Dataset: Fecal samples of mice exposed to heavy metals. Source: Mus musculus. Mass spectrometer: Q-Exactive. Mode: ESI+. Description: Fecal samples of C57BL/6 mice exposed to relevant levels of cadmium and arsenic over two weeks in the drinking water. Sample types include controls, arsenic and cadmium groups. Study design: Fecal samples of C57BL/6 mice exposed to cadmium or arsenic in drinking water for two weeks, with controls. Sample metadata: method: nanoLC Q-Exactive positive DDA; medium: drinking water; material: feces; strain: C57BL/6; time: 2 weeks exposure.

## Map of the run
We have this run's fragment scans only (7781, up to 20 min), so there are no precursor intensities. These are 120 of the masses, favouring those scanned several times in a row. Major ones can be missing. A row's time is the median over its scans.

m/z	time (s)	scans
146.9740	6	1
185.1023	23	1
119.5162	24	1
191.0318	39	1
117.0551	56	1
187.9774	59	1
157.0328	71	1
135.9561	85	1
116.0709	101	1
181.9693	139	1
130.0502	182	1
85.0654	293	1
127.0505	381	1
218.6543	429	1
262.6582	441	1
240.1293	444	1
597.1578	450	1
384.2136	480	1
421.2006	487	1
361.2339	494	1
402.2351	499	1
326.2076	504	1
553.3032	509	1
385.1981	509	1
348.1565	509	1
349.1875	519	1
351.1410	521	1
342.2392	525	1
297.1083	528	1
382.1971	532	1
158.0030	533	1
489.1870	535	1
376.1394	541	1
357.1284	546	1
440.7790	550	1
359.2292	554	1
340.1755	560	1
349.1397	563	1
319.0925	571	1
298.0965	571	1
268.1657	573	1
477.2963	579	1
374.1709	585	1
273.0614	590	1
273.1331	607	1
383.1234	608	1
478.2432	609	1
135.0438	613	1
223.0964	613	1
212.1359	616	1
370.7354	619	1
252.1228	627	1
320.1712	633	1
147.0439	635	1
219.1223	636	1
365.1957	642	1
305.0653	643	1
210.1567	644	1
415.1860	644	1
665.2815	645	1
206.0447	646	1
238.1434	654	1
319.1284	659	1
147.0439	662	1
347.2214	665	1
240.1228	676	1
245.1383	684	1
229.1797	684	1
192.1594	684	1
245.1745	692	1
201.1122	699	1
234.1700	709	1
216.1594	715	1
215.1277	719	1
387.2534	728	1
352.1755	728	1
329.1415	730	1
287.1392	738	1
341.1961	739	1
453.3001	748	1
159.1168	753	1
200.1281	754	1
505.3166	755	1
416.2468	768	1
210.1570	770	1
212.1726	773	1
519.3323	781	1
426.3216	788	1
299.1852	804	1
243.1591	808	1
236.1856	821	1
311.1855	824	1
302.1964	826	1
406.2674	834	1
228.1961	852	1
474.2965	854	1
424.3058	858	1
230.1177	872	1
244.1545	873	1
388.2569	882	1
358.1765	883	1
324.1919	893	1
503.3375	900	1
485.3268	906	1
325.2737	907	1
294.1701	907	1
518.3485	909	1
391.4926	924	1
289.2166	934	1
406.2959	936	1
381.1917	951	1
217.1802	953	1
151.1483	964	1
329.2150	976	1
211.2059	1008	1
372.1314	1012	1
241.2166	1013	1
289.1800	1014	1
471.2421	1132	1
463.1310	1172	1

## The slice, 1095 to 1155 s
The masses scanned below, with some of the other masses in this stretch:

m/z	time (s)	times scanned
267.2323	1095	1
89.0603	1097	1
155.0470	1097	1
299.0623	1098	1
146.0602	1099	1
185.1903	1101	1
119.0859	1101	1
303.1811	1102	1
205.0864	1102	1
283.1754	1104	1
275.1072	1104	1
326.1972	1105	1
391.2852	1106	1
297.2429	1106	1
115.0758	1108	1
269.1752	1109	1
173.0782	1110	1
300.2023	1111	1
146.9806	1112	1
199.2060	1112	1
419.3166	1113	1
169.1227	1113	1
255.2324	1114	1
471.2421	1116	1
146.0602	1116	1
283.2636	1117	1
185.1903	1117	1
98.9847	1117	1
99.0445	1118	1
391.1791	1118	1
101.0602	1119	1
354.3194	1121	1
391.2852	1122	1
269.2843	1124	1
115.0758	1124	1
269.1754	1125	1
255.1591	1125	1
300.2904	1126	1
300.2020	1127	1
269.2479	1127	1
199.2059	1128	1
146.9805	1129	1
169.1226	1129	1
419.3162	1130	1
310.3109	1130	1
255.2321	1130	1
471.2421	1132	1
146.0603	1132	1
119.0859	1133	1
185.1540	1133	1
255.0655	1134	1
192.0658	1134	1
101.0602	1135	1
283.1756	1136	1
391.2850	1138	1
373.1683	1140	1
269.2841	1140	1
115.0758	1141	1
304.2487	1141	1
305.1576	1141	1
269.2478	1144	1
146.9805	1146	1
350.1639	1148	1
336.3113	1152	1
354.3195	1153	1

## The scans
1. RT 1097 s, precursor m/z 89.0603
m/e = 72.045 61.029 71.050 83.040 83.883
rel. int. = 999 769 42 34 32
Losses from the precursor: C2H4 to 61.029. Fragment formulas: 71.050 C4H7O+, 61.029 C2H5O2+. Best ion formula, uncertain: C4H9O2+. May be an in-source fragment. Some main peaks are unassigned, so the spectrum may be mixed.

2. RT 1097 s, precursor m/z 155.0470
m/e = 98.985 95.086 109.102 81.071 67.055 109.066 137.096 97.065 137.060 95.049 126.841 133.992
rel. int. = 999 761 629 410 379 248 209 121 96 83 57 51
Losses from the precursor: C4H8 to 98.985. Small ions: 67.055 C5H7+.

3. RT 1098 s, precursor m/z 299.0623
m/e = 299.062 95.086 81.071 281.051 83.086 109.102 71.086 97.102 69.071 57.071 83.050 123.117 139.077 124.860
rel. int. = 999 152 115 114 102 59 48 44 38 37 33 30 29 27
Best ion formula, uncertain: C9H15O11+. May be an in-source fragment.

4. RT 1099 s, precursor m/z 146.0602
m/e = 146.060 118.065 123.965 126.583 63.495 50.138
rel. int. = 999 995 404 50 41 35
Losses from the precursor: CO to 118.065. Ion formula C9H8NO+; adduct and structure open.

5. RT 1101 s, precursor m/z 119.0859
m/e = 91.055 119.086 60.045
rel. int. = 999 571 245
Losses from the precursor: C2H4 to 91.055. Ion formula C9H11+; adduct and structure open. This scan alone may not settle the call.

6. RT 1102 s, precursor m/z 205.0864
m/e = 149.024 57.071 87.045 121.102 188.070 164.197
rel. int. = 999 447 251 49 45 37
Peaks explained: 149.024 C8H5O3+, 121.102 C9H13+, 87.045 C4H7O2+, 57.071 C4H9+. Ion formula C12H13O3+; adduct and structure open.

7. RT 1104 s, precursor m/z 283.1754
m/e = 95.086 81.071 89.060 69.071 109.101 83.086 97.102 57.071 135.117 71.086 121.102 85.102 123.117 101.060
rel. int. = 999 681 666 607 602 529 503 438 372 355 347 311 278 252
Fragment formulas: 95.086 C7H11+, 89.060 C4H9O2+, 81.071 C6H9+. Likely formula C12H26O7 ([M+H]+, ion C12H27O7+).
Chance of each structure for C12H26O7 [M+H]+:
- Hexaethylene glycol, OCCOCCOCCOCCOCCOCCO 29%
- something else 71%

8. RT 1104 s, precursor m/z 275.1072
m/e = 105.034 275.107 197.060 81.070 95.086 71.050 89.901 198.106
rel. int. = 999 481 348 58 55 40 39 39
Fragment formulas: 197.060 C13H9O2+, 105.034 C7H5O+, 71.050 C4H7O+. Likely formula C19H14O2 ([M+H]+, ion C19H15O2+). Class: Benzene and substituted derivatives.
Chance of each structure for C19H14O2 [M+H]+:
- 4-Phenoxybenzophenone, O=C(c1ccccc1)c1ccc(Oc2ccccc2)cc1 19%
- [4-(4-hydroxyphenyl)phenyl]-phenylmethanone, O=C(c1ccccc1)c1ccc(-c2ccc(O)cc2)cc1 11%
- something else 70%

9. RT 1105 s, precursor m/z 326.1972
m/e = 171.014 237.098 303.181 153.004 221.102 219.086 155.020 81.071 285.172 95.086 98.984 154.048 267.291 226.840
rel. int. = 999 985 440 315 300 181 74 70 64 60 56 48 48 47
Small ions: 95.086 C7H11+, 81.071 C6H9+.

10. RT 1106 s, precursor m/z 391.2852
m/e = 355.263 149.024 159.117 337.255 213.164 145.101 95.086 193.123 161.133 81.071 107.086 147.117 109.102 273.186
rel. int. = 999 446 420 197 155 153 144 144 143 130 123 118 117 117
Fragment formulas: 355.263 C24H35O2+, 149.024 C8H5O3+. Likely formula C24H38O4 ([M+H]+, ion C24H39O4+). Class: Steroids and steroid derivatives.
Chance of each structure for C24H38O4 [M+H]+:
- CC(CCC(=O)O)C1CCC2C3CC(=O)C4CC(O)CCC4(C)C3CCC12C 9%
- 3beta,7beta-Dihydroxychol-5-en-24-oic Acid, CC(CCC(=O)O)C1CCC2C3C(O)C=C4CC(O)CCC4(C)C3CCC12C 5%
- something else 86%

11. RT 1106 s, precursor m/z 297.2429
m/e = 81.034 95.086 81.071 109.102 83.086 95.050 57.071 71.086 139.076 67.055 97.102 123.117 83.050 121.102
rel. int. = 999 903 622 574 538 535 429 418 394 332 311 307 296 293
Peaks explained: 95.086 C7H11+, 81.071 C6H9+, 81.034 C5H5O+. Ion formula C18H33O3+; adduct and structure open.

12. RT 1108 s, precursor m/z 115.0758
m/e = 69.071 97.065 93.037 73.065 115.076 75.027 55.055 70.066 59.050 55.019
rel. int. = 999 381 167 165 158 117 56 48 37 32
Assigned ions: 97.065 C6H9O+, 69.071 C5H9+. Likely formula C6H10O2 ([M+H]+, ion C6H11O2+).
Chance of each structure for C6H10O2 [M+H]+:
- hex-4-enoic acid, CC=CCCC(=O)O 7%
- 4-methyl-4-pentenoic acid, C=C(C)CCC(=O)O 5%
- Hexane-2,5-dione, CC(=O)CCC(C)=O 5%
- something else 83%

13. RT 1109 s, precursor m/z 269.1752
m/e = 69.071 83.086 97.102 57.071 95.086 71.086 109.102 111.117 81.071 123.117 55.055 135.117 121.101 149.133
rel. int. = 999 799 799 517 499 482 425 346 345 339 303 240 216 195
Fragment formulas: 97.102 C7H13+, 95.086 C7H11+, 83.086 C6H11+, 71.086 C5H11+, 69.071 C5H9+, 57.071 C4H9+. Ion formula C15H25O4+; adduct and structure open.

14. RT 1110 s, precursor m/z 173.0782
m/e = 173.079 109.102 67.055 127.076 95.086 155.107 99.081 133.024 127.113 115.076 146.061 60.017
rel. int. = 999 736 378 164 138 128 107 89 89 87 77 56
Best ion formula, uncertain: C6H14NaO4+. The call may need more than this one scan.

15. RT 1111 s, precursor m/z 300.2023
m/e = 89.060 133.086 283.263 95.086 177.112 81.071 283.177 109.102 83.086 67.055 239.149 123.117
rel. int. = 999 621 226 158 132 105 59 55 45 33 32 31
Fragment formulas: 133.086 C6H13O3+, 95.086 C7H11+, 89.060 C4H9O2+. C12H26O7, seen as [M+NH4]+; assigned to Hexaethylene glycol, OCCOCCOCCOCCOCCOCCO. Class: Organooxygen compounds.
Chance of each structure for C12H26O7 [M+NH4]+:
- Hexaethylene glycol, OCCOCCOCCOCCOCCOCCO 90%
- something else 10%

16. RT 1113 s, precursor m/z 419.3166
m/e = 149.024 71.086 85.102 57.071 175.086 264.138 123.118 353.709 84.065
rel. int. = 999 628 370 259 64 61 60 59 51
Candidate ion formulas, none certain: C26H43O4+ 0.87. Top candidate: [M+H]+ of C26H42O4. Assuming C26H43O4+: assigned ions: 149.024 C8H5O3+, 85.102 C6H13+, 71.086 C5H11+, 57.071 C4H9+. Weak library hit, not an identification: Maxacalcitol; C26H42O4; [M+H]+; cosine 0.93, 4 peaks.

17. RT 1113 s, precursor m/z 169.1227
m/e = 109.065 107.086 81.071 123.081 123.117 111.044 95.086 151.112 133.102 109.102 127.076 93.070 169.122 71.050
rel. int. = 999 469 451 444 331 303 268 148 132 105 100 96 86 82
Assigned product ions: 123.117 C9H15+, 123.081 C8H11O+, 111.044 C6H7O2+, 109.065 C7H9O+, 107.086 C8H11+, 81.071 C6H9+. Ion formula C10H17O2+; adduct and structure open.

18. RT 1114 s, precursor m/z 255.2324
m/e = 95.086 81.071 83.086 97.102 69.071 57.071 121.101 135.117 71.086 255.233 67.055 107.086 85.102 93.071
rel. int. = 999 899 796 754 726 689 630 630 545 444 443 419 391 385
Assigned ions: 95.086 C7H11+, 81.071 C6H9+. Ion formula C16H31O2+; adduct and structure open. Class: Fatty Acyls.

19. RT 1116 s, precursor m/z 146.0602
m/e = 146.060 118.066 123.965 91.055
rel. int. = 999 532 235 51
Peaks explained: 118.066 C8H8N+, 91.055 C7H7+. Ion formula C9H8NO+; adduct and structure open.

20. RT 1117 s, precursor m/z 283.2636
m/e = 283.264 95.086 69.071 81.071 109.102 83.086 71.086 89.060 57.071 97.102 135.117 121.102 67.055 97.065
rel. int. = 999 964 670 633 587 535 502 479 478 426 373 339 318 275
Fragment formulas: 109.102 C8H13+, 95.086 C7H11+, 83.086 C6H11+, 81.071 C6H9+, 71.086 C5H11+, 69.071 C5H9+. Likely formula C18H34O2 ([M+H]+, ion C18H35O2+).

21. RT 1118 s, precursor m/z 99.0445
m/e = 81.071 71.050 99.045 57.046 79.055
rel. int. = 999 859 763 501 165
Losses from the precursor: CO to 71.050. Best ion formula, uncertain: C5H7O2+. This scan alone may not settle the call.

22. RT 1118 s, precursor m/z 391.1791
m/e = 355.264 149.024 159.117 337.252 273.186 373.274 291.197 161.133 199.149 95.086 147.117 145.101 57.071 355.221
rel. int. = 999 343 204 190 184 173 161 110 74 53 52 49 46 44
Small ions: 161.133 C12H17+, 159.117 C12H15+, 147.117 C11H15+, 95.086 C7H11+.

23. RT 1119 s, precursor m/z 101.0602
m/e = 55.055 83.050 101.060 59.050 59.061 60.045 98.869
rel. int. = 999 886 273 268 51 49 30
Assigned ions: 83.050 C5H7O+, 59.050 C3H7O+, 55.055 C4H7+. Ion formula C5H9O2+; adduct and structure open. Class: Lactones.

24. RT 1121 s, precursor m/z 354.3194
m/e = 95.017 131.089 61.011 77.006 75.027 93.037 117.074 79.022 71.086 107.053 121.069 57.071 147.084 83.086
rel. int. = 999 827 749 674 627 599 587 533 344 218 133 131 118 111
Small ions: 83.086 C6H11+, 71.086 C5H11+, 57.071 C4H9+.

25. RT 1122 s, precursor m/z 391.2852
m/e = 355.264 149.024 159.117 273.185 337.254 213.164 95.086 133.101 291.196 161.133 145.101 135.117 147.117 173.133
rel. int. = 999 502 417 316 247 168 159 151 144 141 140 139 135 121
Assigned ions: 355.264 C24H35O2+, 337.254 C24H33O+, 273.185 C18H25O2+, 213.164 C16H21+, 159.117 C12H15+, 149.024 C8H5O3+. Ion formula C24H39O4+; adduct and structure open. Class: Steroids and steroid derivatives.

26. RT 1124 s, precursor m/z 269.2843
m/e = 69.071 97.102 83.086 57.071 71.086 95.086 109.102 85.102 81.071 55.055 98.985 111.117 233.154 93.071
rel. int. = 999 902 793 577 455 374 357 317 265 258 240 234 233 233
Fragment formulas: 97.102 C7H13+, 83.086 C6H11+, 69.071 C5H9+. A weak lead: FOH 18:1, C18H36O, [M+H]+.

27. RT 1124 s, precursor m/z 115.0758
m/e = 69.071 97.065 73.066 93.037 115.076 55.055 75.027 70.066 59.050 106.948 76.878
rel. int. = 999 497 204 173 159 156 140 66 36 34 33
Fragment formulas: 97.065 C6H9O+, 73.066 C4H9O+, 69.071 C5H9+, 55.055 C4H7+. Ion formula C6H11O2+; adduct and structure open.

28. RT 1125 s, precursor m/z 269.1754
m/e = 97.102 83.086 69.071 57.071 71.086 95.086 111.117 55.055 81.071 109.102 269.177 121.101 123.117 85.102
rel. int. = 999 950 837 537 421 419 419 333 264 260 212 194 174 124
Fragment formulas: 97.102 C7H13+, 83.086 C6H11+. Ion formula C15H25O4+; adduct and structure open.

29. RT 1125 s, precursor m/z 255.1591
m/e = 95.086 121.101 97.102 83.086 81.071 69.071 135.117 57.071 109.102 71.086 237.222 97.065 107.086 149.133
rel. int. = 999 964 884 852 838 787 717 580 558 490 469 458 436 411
Losses from the precursor: C6H10O4 to 109.102. Assigned ions: 121.101 C9H13+, 97.102 C7H13+, 95.086 C7H11+, 83.086 C6H11+. Likely formula C14H22O4 ([M+H]+, ion C14H23O4+).

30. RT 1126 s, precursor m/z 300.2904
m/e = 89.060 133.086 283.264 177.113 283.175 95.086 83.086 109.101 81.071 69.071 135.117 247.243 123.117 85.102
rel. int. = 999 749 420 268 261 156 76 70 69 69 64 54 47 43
Assigned ions: 283.264 C18H35O2+, 109.101 C8H13+, 95.086 C7H11+, 83.086 C6H11+. Ion formula C18H38NO2+; adduct and structure open.

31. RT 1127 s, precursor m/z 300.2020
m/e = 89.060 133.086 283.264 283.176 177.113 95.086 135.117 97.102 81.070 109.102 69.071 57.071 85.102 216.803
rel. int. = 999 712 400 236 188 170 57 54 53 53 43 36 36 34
Assigned ions: 283.176 C12H27O7+, 133.086 C6H13O3+, 95.086 C7H11+, 89.060 C4H9O2+. C12H26O7, seen as [M+NH4]+; assigned to Hexaethylene glycol, OCCOCCOCCOCCOCCOCCO. Class: Organooxygen compounds.
Chance of each structure for C12H26O7 [M+NH4]+:
- Hexaethylene glycol, OCCOCCOCCOCCOCCOCCO 90%
- something else 10%

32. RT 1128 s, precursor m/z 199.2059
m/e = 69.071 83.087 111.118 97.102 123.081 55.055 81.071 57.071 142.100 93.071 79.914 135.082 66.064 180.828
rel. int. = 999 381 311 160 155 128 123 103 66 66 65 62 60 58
Fragment formulas: 111.118 C8H15+, 97.102 C7H13+, 83.087 C6H11+, 81.071 C6H9+, 69.071 C5H9+, 55.055 C4H7+. Likely formula C13H26O ([M+H]+, ion C13H27O+).

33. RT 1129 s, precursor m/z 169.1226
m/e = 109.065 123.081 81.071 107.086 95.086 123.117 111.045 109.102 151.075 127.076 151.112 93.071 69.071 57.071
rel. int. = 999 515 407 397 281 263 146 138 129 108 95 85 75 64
Assigned ions: 123.117 C9H15+, 123.081 C8H11O+, 109.065 C7H9O+, 107.086 C8H11+, 95.086 C7H11+, 81.071 C6H9+. Ion formula C10H17O2+; adduct and structure open.

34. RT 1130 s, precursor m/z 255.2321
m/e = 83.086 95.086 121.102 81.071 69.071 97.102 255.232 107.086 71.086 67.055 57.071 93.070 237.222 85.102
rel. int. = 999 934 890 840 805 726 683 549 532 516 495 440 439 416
Ion formula C16H31O2+; adduct and structure open.

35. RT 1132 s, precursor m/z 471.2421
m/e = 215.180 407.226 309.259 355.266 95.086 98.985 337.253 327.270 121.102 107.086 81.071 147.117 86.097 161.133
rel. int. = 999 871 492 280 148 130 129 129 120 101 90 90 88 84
Assigned ions: 407.226 C23H35O4S+, 327.270 C23H35O+, 309.259 C23H33+, 215.180 C16H23+, 121.102 C9H13+, 95.086 C7H11+. Ion formula C24H39O7S+; adduct and structure open. Class: Steroids and steroid derivatives.
Chance of each structure for C24H38O7S [M+H]+:
- CC(CCC(=O)O)C1CCC2C3CCC4CC(OS(=O)(=O)O)CCC4(C)C3CC(=O)C12C (in silico) 13%
- something else 87%

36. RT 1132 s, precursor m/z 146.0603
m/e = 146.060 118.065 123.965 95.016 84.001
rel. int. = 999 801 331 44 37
Ion formula C9H8NO+; adduct and structure open.

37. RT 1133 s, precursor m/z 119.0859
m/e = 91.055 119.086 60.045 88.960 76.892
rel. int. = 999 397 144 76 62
Ion formula C9H11+; adduct and structure open.

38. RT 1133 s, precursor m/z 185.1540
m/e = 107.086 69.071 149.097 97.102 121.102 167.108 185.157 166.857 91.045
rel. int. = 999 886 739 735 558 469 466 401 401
Fragment formulas: 121.102 C9H13+, 107.086 C8H11+, 97.102 C7H13+, 69.071 C5H9+. Likely formula C11H20O2 ([M+H]+, ion C11H21O2+).
Chance of each structure for C11H20O2 [M+H]+:
- CCCCCCC1(C)CCC(=O)O1 44%
- 3-Heptenyl 2-methylpropanoate, CCCC=CCCOC(=O)C(C)C 11%
- 2-Methyl-1,7-dioxaspiro[5.6]dodecane, CC1CCCC2(CCCCCO2)O1 9%
- Rhodinyl formate, C=C(C)CCCC(C)CCOC=O 5%
- something else 31%

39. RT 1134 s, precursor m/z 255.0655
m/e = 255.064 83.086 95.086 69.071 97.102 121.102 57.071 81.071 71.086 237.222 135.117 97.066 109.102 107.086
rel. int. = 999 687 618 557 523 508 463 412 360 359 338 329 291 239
Small ions: 97.102 C7H13+, 83.086 C6H11+, 81.071 C6H9+, 69.071 C5H9+, 57.071 C4H9+.

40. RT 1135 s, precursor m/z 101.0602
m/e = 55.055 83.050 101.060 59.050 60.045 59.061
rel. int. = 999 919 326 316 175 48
Fragment formulas: 83.050 C5H7O+, 59.050 C3H7O+, 55.055 C4H7+. Likely formula C5H8O2 ([M+H]+, ion C5H9O2+).
Chance of each structure for C5H8O2 [M+H]+:
- Gamma-Valerolactone, CC1CCC(=O)O1 27%
- 4-ethyloxetan-2-one, CCC1CC(=O)O1 4%
- 5-valerolactone, O=C1CCCCO1 4%
- pent-2-enoic acid, CCC=CC(=O)O 4%
- something else 61%

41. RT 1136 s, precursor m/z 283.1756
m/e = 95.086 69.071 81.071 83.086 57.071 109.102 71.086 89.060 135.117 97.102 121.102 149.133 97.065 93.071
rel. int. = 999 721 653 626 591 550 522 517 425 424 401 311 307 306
Fragments: 95.086 C7H11+, 69.071 C5H9+. Likely formula C12H26O7 ([M+H]+, ion C12H27O7+).
Chance of each structure for C12H26O7 [M+H]+:
- Hexaethylene glycol, OCCOCCOCCOCCOCCOCCO 29%
- something else 71%

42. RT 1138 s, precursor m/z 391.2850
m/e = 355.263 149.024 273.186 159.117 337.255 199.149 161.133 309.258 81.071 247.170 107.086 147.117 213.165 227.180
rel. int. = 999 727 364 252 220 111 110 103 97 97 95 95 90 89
Fragment formulas: 355.263 C24H35O2+, 273.186 C18H25O2+, 159.117 C12H15+, 149.024 C8H5O3+. Ion formula C24H39O4+; adduct and structure open. Class: Steroids and steroid derivatives.

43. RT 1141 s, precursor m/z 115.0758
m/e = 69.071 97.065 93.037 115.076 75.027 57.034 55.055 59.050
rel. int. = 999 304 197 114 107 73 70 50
Fragment formulas: 97.065 C6H9O+, 69.071 C5H9+, 59.050 C3H7O+, 57.034 C3H5O+, 55.055 C4H7+. Likely formula C6H10O2 ([M+H]+, ion C6H11O2+).
Chance of each structure for C6H10O2 [M+H]+:
- hex-4-enoic acid, CC=CCCC(=O)O 7%
- 4-methyl-4-pentenoic acid, C=C(C)CCC(=O)O 5%
- Hexane-2,5-dione, CC(=O)CCC(C)=O 5%
- something else 83%

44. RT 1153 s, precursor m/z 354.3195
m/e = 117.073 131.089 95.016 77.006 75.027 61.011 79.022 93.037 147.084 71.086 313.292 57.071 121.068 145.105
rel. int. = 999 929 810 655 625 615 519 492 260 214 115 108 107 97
Best ion formula, uncertain: C18H44NO5+. This ion alone may not settle the call. Some main peaks are unassigned, so the spectrum may be mixed.

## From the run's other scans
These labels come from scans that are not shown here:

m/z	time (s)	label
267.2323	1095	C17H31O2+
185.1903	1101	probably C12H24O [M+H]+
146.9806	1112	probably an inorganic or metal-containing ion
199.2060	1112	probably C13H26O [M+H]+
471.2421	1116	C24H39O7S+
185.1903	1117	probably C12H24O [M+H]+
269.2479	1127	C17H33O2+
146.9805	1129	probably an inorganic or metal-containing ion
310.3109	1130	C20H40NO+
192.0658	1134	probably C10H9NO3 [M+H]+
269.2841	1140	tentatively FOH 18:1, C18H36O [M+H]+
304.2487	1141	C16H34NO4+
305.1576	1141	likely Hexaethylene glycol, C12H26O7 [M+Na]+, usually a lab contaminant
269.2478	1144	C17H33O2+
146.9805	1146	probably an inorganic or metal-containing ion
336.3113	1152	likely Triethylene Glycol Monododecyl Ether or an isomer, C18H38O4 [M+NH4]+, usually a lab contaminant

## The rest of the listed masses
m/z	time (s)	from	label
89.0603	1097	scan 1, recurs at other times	tentatively C4H9O2+ (the spectrum may be mixed) (perhaps background, or a peak's tail)
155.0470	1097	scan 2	unassigned
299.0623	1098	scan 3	tentatively C9H15O11+
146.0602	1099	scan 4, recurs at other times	C9H8NO+ (perhaps background, or a peak's tail)
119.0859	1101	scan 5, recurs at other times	probably C9H11+ (perhaps background, or a peak's tail)
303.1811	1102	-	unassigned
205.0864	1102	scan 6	C12H13O3+
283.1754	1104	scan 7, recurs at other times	probably C12H26O7 [M+H]+ (perhaps background, or a peak's tail)
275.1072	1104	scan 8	probably C19H14O2 [M+H]+
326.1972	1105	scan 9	unassigned
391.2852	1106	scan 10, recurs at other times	probably C24H38O4 [M+H]+ (perhaps background, or a peak's tail)
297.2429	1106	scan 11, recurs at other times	C18H33O3+ (perhaps background, or a peak's tail)
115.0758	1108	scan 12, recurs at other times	probably C6H10O2 [M+H]+ (perhaps background, or a peak's tail)
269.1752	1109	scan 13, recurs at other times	C15H25O4+ (perhaps background, or a peak's tail)
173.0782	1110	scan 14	tentatively C6H14NaO4+
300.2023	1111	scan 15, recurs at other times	Hexaethylene glycol, C12H26O7 [M+NH4]+, usually a lab contaminant (perhaps background, or a peak's tail)
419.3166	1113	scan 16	unassigned
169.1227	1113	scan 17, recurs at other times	C10H17O2+ (perhaps background, or a peak's tail)
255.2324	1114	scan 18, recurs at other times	C16H31O2+ (perhaps background, or a peak's tail)
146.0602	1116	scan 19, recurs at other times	C9H8NO+ (perhaps background, or a peak's tail)
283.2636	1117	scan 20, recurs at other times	probably C18H34O2 [M+H]+ (perhaps background, or a peak's tail)
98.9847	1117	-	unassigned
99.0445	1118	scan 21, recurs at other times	tentatively C5H7O2+ (perhaps background, or a peak's tail)
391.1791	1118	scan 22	unassigned
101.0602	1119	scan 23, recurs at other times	C5H9O2+ (perhaps background, or a peak's tail)
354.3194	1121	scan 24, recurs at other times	unassigned (perhaps background, or a peak's tail)
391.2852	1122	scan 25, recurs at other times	C24H39O4+ (perhaps background, or a peak's tail)
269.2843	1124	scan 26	tentatively FOH 18:1, C18H36O [M+H]+
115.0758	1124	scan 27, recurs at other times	C6H11O2+ (perhaps background, or a peak's tail)
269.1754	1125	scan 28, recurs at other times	C15H25O4+ (perhaps background, or a peak's tail)
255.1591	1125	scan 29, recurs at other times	probably C14H22O4 [M+H]+ (perhaps background, or a peak's tail)
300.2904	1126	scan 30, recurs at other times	C18H38NO2+ (perhaps background, or a peak's tail)
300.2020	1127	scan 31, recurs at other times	Hexaethylene glycol, C12H26O7 [M+NH4]+, usually a lab contaminant (perhaps background, or a peak's tail)
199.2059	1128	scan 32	probably C13H26O [M+H]+
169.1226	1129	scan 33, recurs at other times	C10H17O2+ (perhaps background, or a peak's tail)
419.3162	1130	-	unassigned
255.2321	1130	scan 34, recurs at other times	C16H31O2+ (perhaps background, or a peak's tail)
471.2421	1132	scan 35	C24H39O7S+
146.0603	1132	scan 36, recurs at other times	C9H8NO+ (perhaps background, or a peak's tail)
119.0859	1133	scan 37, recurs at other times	C9H11+ (perhaps background, or a peak's tail)
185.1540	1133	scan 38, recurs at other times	probably C11H20O2 [M+H]+ (perhaps background, or a peak's tail)
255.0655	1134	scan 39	unassigned
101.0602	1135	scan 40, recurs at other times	probably C5H8O2 [M+H]+ (perhaps background, or a peak's tail)
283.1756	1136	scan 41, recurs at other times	probably C12H26O7 [M+H]+ (perhaps background, or a peak's tail)
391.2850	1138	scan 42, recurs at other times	C24H39O4+ (perhaps background, or a peak's tail)
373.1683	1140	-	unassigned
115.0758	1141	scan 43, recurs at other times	probably C6H10O2 [M+H]+ (perhaps background, or a peak's tail)
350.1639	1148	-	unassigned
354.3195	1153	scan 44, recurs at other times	tentatively C18H44NO5+ (the spectrum may be mixed) (perhaps background, or a peak's tail)